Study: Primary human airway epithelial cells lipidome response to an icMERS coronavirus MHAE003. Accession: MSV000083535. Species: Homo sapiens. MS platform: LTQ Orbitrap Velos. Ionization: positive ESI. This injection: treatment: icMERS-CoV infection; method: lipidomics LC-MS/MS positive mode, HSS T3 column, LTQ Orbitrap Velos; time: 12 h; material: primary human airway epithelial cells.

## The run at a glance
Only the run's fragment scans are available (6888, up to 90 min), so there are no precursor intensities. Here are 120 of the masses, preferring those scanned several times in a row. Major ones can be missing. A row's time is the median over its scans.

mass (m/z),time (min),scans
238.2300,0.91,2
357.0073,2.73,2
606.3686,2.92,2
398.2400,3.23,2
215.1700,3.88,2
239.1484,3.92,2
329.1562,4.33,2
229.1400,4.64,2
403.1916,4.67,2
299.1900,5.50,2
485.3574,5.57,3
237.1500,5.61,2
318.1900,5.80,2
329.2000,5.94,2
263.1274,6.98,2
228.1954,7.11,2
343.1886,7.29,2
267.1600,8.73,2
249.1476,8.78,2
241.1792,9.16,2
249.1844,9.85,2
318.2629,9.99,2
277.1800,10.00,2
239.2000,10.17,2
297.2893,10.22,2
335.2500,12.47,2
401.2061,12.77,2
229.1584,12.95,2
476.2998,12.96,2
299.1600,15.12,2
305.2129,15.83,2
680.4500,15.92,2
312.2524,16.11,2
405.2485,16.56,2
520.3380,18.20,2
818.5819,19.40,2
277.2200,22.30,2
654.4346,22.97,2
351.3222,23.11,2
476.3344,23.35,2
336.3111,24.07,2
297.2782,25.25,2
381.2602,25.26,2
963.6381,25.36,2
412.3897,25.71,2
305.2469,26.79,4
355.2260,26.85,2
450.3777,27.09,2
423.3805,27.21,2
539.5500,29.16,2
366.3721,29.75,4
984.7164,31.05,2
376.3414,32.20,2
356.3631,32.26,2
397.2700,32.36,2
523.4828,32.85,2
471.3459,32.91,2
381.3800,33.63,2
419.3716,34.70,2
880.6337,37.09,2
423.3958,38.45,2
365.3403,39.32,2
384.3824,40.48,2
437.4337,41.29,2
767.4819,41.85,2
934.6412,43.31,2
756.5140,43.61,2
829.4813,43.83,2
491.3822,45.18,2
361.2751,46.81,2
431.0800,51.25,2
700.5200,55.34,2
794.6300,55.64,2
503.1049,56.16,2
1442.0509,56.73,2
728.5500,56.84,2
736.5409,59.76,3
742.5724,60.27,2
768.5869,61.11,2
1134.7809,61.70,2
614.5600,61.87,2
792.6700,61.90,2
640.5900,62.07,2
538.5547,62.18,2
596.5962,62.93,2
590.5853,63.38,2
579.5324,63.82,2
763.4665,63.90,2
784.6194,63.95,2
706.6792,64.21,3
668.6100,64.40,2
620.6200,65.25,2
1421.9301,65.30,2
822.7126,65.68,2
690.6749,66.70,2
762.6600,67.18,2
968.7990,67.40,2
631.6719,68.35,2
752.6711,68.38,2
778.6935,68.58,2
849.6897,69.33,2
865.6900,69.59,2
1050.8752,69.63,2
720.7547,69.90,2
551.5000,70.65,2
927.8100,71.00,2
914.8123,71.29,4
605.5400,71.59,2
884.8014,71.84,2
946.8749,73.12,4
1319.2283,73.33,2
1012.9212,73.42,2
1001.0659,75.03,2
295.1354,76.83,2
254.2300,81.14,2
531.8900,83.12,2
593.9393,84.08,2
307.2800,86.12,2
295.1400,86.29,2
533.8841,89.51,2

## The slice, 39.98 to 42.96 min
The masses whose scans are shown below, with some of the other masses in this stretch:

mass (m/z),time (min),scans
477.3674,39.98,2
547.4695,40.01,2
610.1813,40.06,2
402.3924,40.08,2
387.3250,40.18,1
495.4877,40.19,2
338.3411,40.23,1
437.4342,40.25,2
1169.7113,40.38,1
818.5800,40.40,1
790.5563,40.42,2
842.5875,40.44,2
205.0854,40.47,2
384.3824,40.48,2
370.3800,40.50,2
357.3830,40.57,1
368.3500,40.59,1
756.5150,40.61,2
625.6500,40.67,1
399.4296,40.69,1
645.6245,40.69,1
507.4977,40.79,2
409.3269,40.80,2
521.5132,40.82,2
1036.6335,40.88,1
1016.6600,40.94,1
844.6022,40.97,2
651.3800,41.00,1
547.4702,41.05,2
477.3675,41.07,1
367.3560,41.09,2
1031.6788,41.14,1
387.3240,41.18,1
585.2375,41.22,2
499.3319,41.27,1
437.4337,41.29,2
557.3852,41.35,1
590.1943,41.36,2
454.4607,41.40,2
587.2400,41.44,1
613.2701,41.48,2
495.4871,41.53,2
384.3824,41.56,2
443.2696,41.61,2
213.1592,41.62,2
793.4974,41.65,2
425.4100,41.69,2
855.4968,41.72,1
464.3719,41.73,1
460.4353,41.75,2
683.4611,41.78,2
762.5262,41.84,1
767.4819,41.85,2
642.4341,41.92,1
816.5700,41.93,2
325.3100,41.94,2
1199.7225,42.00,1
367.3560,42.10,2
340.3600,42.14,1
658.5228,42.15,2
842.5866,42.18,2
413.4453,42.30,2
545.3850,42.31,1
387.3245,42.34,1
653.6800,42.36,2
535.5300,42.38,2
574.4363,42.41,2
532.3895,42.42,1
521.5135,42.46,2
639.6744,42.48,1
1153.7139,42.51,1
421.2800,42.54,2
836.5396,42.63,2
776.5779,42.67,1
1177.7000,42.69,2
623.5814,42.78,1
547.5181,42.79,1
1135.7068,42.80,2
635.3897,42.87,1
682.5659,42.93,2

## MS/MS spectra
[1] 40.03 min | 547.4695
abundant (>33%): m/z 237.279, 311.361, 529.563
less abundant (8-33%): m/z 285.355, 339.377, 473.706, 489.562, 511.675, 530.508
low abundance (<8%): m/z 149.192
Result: Ion formula C35H63O4+; adduct and structure open. A better scan would help confirm this. Some main peaks are unassigned, so the spectrum may be mixed.

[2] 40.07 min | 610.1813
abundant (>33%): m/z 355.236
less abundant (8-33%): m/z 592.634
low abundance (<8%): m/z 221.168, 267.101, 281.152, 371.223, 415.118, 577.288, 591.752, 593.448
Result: Likely siloxane background ion. A better scan would help confirm this.

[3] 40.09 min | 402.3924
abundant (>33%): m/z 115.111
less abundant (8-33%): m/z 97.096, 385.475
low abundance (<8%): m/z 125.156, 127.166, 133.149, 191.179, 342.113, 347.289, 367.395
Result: Tentative composition C24H52NO3+. A better scan would help confirm this.
Fragment ions: 191.179 C14H23+; 115.111 C7H15O+

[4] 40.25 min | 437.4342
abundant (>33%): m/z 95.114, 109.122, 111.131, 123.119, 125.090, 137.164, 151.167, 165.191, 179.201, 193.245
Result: Ion formula C29H57O2+; adduct and structure open. A better scan would help confirm this. Some main peaks are unassigned, so the spectrum may be mixed.

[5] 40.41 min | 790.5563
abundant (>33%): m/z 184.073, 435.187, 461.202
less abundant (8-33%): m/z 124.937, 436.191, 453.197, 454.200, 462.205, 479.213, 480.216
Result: Ion C42H81NO10P+, likely [M+H]+ of C42H80NO10P; structure open.

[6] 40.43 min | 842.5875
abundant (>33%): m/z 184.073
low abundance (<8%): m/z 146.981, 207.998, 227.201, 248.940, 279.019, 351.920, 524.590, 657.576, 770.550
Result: Tentative composition C46H85NO10P+. Class: Glycerophospholipids.
Fragment ions: 227.201 C14H27O2+; 184.073 C5H15NO4P+

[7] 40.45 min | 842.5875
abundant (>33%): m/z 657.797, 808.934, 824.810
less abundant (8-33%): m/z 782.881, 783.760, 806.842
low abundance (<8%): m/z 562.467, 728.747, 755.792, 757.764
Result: Tentative composition C46H85NO10P+. A better scan would help confirm this. Some main peaks are unassigned, so the spectrum may be mixed.

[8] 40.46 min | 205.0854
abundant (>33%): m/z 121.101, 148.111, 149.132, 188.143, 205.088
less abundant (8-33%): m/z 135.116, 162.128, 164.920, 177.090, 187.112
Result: Tentative composition C12H13O3+. This spectrum alone may not be enough to confirm it.

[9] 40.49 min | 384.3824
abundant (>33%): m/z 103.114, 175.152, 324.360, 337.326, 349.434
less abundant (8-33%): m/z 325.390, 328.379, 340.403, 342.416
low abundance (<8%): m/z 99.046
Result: Ion formula C24H50NO2+; adduct and structure open. Some main peaks are unassigned, so the spectrum may be mixed.

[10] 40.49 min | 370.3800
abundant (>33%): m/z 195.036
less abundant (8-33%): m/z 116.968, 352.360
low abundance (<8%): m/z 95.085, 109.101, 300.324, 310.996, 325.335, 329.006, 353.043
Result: Small ions: 109.101 C8H13+, 95.085 C7H11+. Formula: undetermined. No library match.

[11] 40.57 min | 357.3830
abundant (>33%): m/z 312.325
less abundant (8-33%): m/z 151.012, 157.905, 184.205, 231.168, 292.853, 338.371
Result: Losses from the precursor: C2H7N to 312.325. Formula candidates: C22H49N2O+ 0.29. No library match.

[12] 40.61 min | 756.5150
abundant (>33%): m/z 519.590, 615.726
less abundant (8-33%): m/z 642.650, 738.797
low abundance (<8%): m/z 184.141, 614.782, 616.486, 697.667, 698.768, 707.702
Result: Ion formula C41H75NO9P+; adduct and structure open. A better scan would help confirm this. Some main peaks are unassigned, so the spectrum may be mixed.

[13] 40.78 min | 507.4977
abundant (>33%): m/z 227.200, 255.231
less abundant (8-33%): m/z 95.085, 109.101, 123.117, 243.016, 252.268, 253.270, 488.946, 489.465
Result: Small ions: 123.117 C9H15+, 109.101 C8H13+, 95.085 C7H11+. Formula candidates: C31H63N4O+ 0.12. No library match.

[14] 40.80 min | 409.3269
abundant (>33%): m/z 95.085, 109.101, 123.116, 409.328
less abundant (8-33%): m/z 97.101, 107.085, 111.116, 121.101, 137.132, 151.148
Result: Small ions: 151.148 C11H19+, 137.132 C10H17+, 123.116 C9H15+, 121.101 C9H13+, 111.116 C8H15+, 109.101 C8H13+, 107.085 C8H11+, 97.101 C7H13+, 95.085 C7H11+. Formula: undetermined. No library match.

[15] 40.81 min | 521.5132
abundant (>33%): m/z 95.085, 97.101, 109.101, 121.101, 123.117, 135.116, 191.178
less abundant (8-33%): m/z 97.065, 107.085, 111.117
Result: Small ions: 135.116 C10H15+, 123.117 C9H15+, 121.101 C9H13+, 111.117 C8H15+, 109.101 C8H13+, 107.085 C8H11+, 97.101 C7H13+, 95.085 C7H11+. Formula candidates: C32H65N4O+ 0.11. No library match.

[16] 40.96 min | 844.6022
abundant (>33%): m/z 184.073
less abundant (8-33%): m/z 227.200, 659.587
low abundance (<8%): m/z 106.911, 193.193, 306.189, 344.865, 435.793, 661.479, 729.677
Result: Ion C46H87NO10P+, likely [M+H]+ of C46H86NO10P; structure open. Class: Glycerophospholipids.
Fragment ions: 661.479 C36H70O8P+ (C10H17NO2 lost); 306.189 C14H28NO6+; 227.200 C14H27O2+; 184.073 C5H15NO4P+

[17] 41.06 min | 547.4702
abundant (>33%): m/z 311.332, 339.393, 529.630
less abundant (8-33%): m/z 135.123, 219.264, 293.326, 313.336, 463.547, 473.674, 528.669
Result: Ion formula C35H63O4+; adduct and structure open. A better scan would help confirm this.

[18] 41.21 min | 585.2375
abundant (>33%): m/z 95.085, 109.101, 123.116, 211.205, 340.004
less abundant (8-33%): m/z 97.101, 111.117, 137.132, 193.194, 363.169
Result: Small ions: 137.132 C10H17+, 123.116 C9H15+, 111.117 C8H15+, 109.101 C8H13+, 97.101 C7H13+, 95.085 C7H11+. Formula: undetermined. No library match.

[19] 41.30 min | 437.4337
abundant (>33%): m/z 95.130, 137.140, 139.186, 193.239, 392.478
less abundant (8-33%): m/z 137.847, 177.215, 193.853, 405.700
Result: Ion formula C29H57O2+; adduct and structure open. A better scan would help confirm this. Some main peaks are unassigned, so the spectrum may be mixed.

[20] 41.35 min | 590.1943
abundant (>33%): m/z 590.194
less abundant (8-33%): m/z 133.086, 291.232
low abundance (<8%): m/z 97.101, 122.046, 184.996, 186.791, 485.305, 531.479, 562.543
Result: Small ions: 133.086 C6H13O3+, 97.101 C7H13+. Often a marker: 133.086 (polyethylene glycol unit); isomers are possible. Formula: undetermined. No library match.

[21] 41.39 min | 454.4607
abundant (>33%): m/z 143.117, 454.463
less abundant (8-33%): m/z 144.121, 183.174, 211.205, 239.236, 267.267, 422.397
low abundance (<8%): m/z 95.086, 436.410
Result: Tentative composition C29H60NO2+. Another ion of the same compound would help confirm this.
Fragment ions: 454.463 C29H60NO2+ precursor; 267.267 C18H35O+ (C11H25NO lost); 239.236 C16H31O+; 211.205 C14H27O+; 183.174 C12H23O+; 95.086 C7H11+

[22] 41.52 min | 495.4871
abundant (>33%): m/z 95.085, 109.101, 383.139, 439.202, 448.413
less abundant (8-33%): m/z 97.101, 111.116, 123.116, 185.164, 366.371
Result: Small ions: 123.116 C9H15+, 111.116 C8H15+, 109.101 C8H13+, 97.101 C7H13+, 95.085 C7H11+. Formula: undetermined. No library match.

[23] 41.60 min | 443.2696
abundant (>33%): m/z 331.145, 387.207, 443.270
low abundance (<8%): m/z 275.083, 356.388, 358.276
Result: Losses from the precursor: C4H8 to 387.207. Formula candidates: C27H40O3P+ 0.10. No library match.

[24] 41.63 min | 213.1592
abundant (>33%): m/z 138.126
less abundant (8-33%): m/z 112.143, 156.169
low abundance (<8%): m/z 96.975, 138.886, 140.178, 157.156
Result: Ion formula C11H21N2O2+; adduct and structure open. A better scan would help confirm this. Some main peaks are unassigned, so the spectrum may be mixed.

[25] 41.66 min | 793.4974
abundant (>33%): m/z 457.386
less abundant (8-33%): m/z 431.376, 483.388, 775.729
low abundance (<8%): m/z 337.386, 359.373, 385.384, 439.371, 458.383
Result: Tentative composition C42H75NaO10P+. Another ion of the same compound would help confirm this.
Fragment ions: 457.386 C27H53O5+

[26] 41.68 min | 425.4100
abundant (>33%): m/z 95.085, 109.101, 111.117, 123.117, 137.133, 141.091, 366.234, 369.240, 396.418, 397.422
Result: Small ions: 141.091 C8H13O2+, 137.133 C10H17+, 123.117 C9H15+, 111.117 C8H15+, 109.101 C8H13+, 95.085 C7H11+. Formula: undetermined. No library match.

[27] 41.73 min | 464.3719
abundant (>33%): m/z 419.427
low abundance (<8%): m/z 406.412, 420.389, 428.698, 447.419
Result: Tentative composition C28H50NO4+. Some main peaks are unassigned, so the spectrum may be mixed.

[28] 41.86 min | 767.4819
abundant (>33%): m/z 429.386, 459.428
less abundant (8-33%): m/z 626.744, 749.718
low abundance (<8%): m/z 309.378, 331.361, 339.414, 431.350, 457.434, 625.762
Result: Ion C40H73NaO10P+, likely [M+Na]+ of C40H73O10P; structure open. Class: Glycerophospholipids. A better scan would help confirm this.
Fragment ions: 457.434 C30H58NaO+

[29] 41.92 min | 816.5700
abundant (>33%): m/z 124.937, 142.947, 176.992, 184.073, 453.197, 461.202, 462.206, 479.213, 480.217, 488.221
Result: Tentative composition C44H83NO10P+. A better scan would help confirm this.

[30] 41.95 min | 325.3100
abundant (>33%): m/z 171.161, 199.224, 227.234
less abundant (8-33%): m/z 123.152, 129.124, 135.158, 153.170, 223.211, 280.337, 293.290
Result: Ion formula C21H41O2+; adduct and structure open. A better scan would help confirm this. Some main peaks are unassigned, so the spectrum may be mixed.

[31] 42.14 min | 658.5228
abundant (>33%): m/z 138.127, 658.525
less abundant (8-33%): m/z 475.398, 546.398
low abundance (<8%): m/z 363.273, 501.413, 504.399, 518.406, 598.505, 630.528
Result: Likely inorganic or metal-containing ion. A better scan would help confirm this.

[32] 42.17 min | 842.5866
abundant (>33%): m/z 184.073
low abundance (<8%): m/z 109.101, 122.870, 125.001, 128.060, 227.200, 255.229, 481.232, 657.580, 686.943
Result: Ion C46H85NO10P+, likely [M+H]+ of C46H84NO10P; structure open. Class: Glycerophospholipids.
Fragment ions: 657.580 C43H77O4+ (C3H8NO6P lost); 227.200 C14H27O2+; 184.073 C5H15NO4P+

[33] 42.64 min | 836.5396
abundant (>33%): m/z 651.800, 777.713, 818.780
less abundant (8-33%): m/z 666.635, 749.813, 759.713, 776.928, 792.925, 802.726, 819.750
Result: Tentative composition C46H79NO10P+. A better scan would help confirm this. Some main peaks are unassigned, so the spectrum may be mixed.

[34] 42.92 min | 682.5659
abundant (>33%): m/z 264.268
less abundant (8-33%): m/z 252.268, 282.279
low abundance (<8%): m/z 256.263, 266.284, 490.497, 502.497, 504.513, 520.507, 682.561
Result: Formula candidates: C44H77NO2P+ 0.19. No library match.

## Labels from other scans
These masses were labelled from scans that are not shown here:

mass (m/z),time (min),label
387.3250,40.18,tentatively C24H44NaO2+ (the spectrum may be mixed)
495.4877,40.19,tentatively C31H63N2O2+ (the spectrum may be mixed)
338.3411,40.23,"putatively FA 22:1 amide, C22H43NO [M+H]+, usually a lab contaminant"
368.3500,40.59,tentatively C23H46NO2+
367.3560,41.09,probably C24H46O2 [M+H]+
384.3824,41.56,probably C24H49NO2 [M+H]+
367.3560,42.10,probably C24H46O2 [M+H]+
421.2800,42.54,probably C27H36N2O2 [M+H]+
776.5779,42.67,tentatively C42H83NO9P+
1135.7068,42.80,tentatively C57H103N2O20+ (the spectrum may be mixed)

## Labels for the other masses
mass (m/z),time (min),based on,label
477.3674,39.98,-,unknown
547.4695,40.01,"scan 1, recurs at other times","probably C35H63O4+ (the spectrum may be mixed) (perhaps background, or a peak's tail)"
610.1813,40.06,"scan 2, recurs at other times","probably a siloxane background ion (perhaps background, or a peak's tail)"
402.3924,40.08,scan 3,tentatively C24H52NO3+
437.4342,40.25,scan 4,probably C29H57O2+ (the spectrum may be mixed)
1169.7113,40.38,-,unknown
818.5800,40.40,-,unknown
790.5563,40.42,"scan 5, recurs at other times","probably C42H80NO10P [M+H]+ (perhaps background, or a peak's tail)"
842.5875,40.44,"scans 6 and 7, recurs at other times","tentatively C46H85NO10P+ (perhaps background, or a peak's tail)"
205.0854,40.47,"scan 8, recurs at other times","tentatively C12H13O3+ (perhaps background, or a peak's tail)"
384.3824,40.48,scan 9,probably C24H50NO2+ (the spectrum may be mixed)
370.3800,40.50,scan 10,unknown
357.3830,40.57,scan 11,unknown
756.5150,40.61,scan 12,probably C41H75NO9P+ (the spectrum may be mixed)
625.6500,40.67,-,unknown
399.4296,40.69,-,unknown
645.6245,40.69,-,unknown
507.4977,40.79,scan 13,unknown
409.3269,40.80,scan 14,unknown
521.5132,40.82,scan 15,unknown
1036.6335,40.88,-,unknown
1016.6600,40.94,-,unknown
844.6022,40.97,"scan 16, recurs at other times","probably C46H86NO10P [M+H]+ (perhaps background, or a peak's tail)"
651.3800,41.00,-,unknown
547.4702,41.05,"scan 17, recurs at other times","probably C35H63O4+ (perhaps background, or a peak's tail)"
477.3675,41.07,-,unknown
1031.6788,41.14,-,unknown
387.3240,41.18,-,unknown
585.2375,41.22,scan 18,unknown
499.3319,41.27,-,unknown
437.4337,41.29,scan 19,probably C29H57O2+ (the spectrum may be mixed)
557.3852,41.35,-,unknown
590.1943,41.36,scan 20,unknown
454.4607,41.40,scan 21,tentatively C29H60NO2+
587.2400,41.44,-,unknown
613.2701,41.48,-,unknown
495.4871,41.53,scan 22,unknown
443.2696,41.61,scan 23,unknown
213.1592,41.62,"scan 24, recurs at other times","probably C11H21N2O2+ (the spectrum may be mixed) (perhaps background, or a peak's tail)"
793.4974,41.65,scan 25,tentatively C42H75NaO10P+
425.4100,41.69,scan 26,unknown
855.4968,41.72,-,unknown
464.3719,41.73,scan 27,tentatively C28H50NO4+ (the spectrum may be mixed)
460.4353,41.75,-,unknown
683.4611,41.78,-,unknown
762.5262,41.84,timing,probably [M+NH4]+ of the molecule that gives 767.4819 (C40H73O10P)
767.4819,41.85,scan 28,probably C40H73O10P [M+Na]+
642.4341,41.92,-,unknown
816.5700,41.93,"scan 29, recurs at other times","tentatively C44H83NO10P+ (perhaps background, or a peak's tail)"
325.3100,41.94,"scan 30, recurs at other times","probably C21H41O2+ (the spectrum may be mixed) (perhaps background, or a peak's tail)"
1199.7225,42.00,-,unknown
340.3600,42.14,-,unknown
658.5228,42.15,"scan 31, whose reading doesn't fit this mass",unknown
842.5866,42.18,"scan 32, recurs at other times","probably C46H84NO10P [M+H]+ (perhaps background, or a peak's tail)"
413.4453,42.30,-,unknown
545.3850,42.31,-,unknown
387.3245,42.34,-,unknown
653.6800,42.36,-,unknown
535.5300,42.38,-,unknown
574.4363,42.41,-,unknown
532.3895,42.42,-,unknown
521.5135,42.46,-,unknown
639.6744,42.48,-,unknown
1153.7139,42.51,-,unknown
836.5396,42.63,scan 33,tentatively C46H79NO10P+ (the spectrum may be mixed)
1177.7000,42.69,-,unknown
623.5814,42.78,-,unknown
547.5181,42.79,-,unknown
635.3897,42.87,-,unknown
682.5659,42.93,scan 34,unknown

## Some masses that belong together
- At 41.85 min, 2 masses probably come from one molecule, C40H73O10P: 767.4819 [M+Na]+ and 762.5262 [M+NH4]+.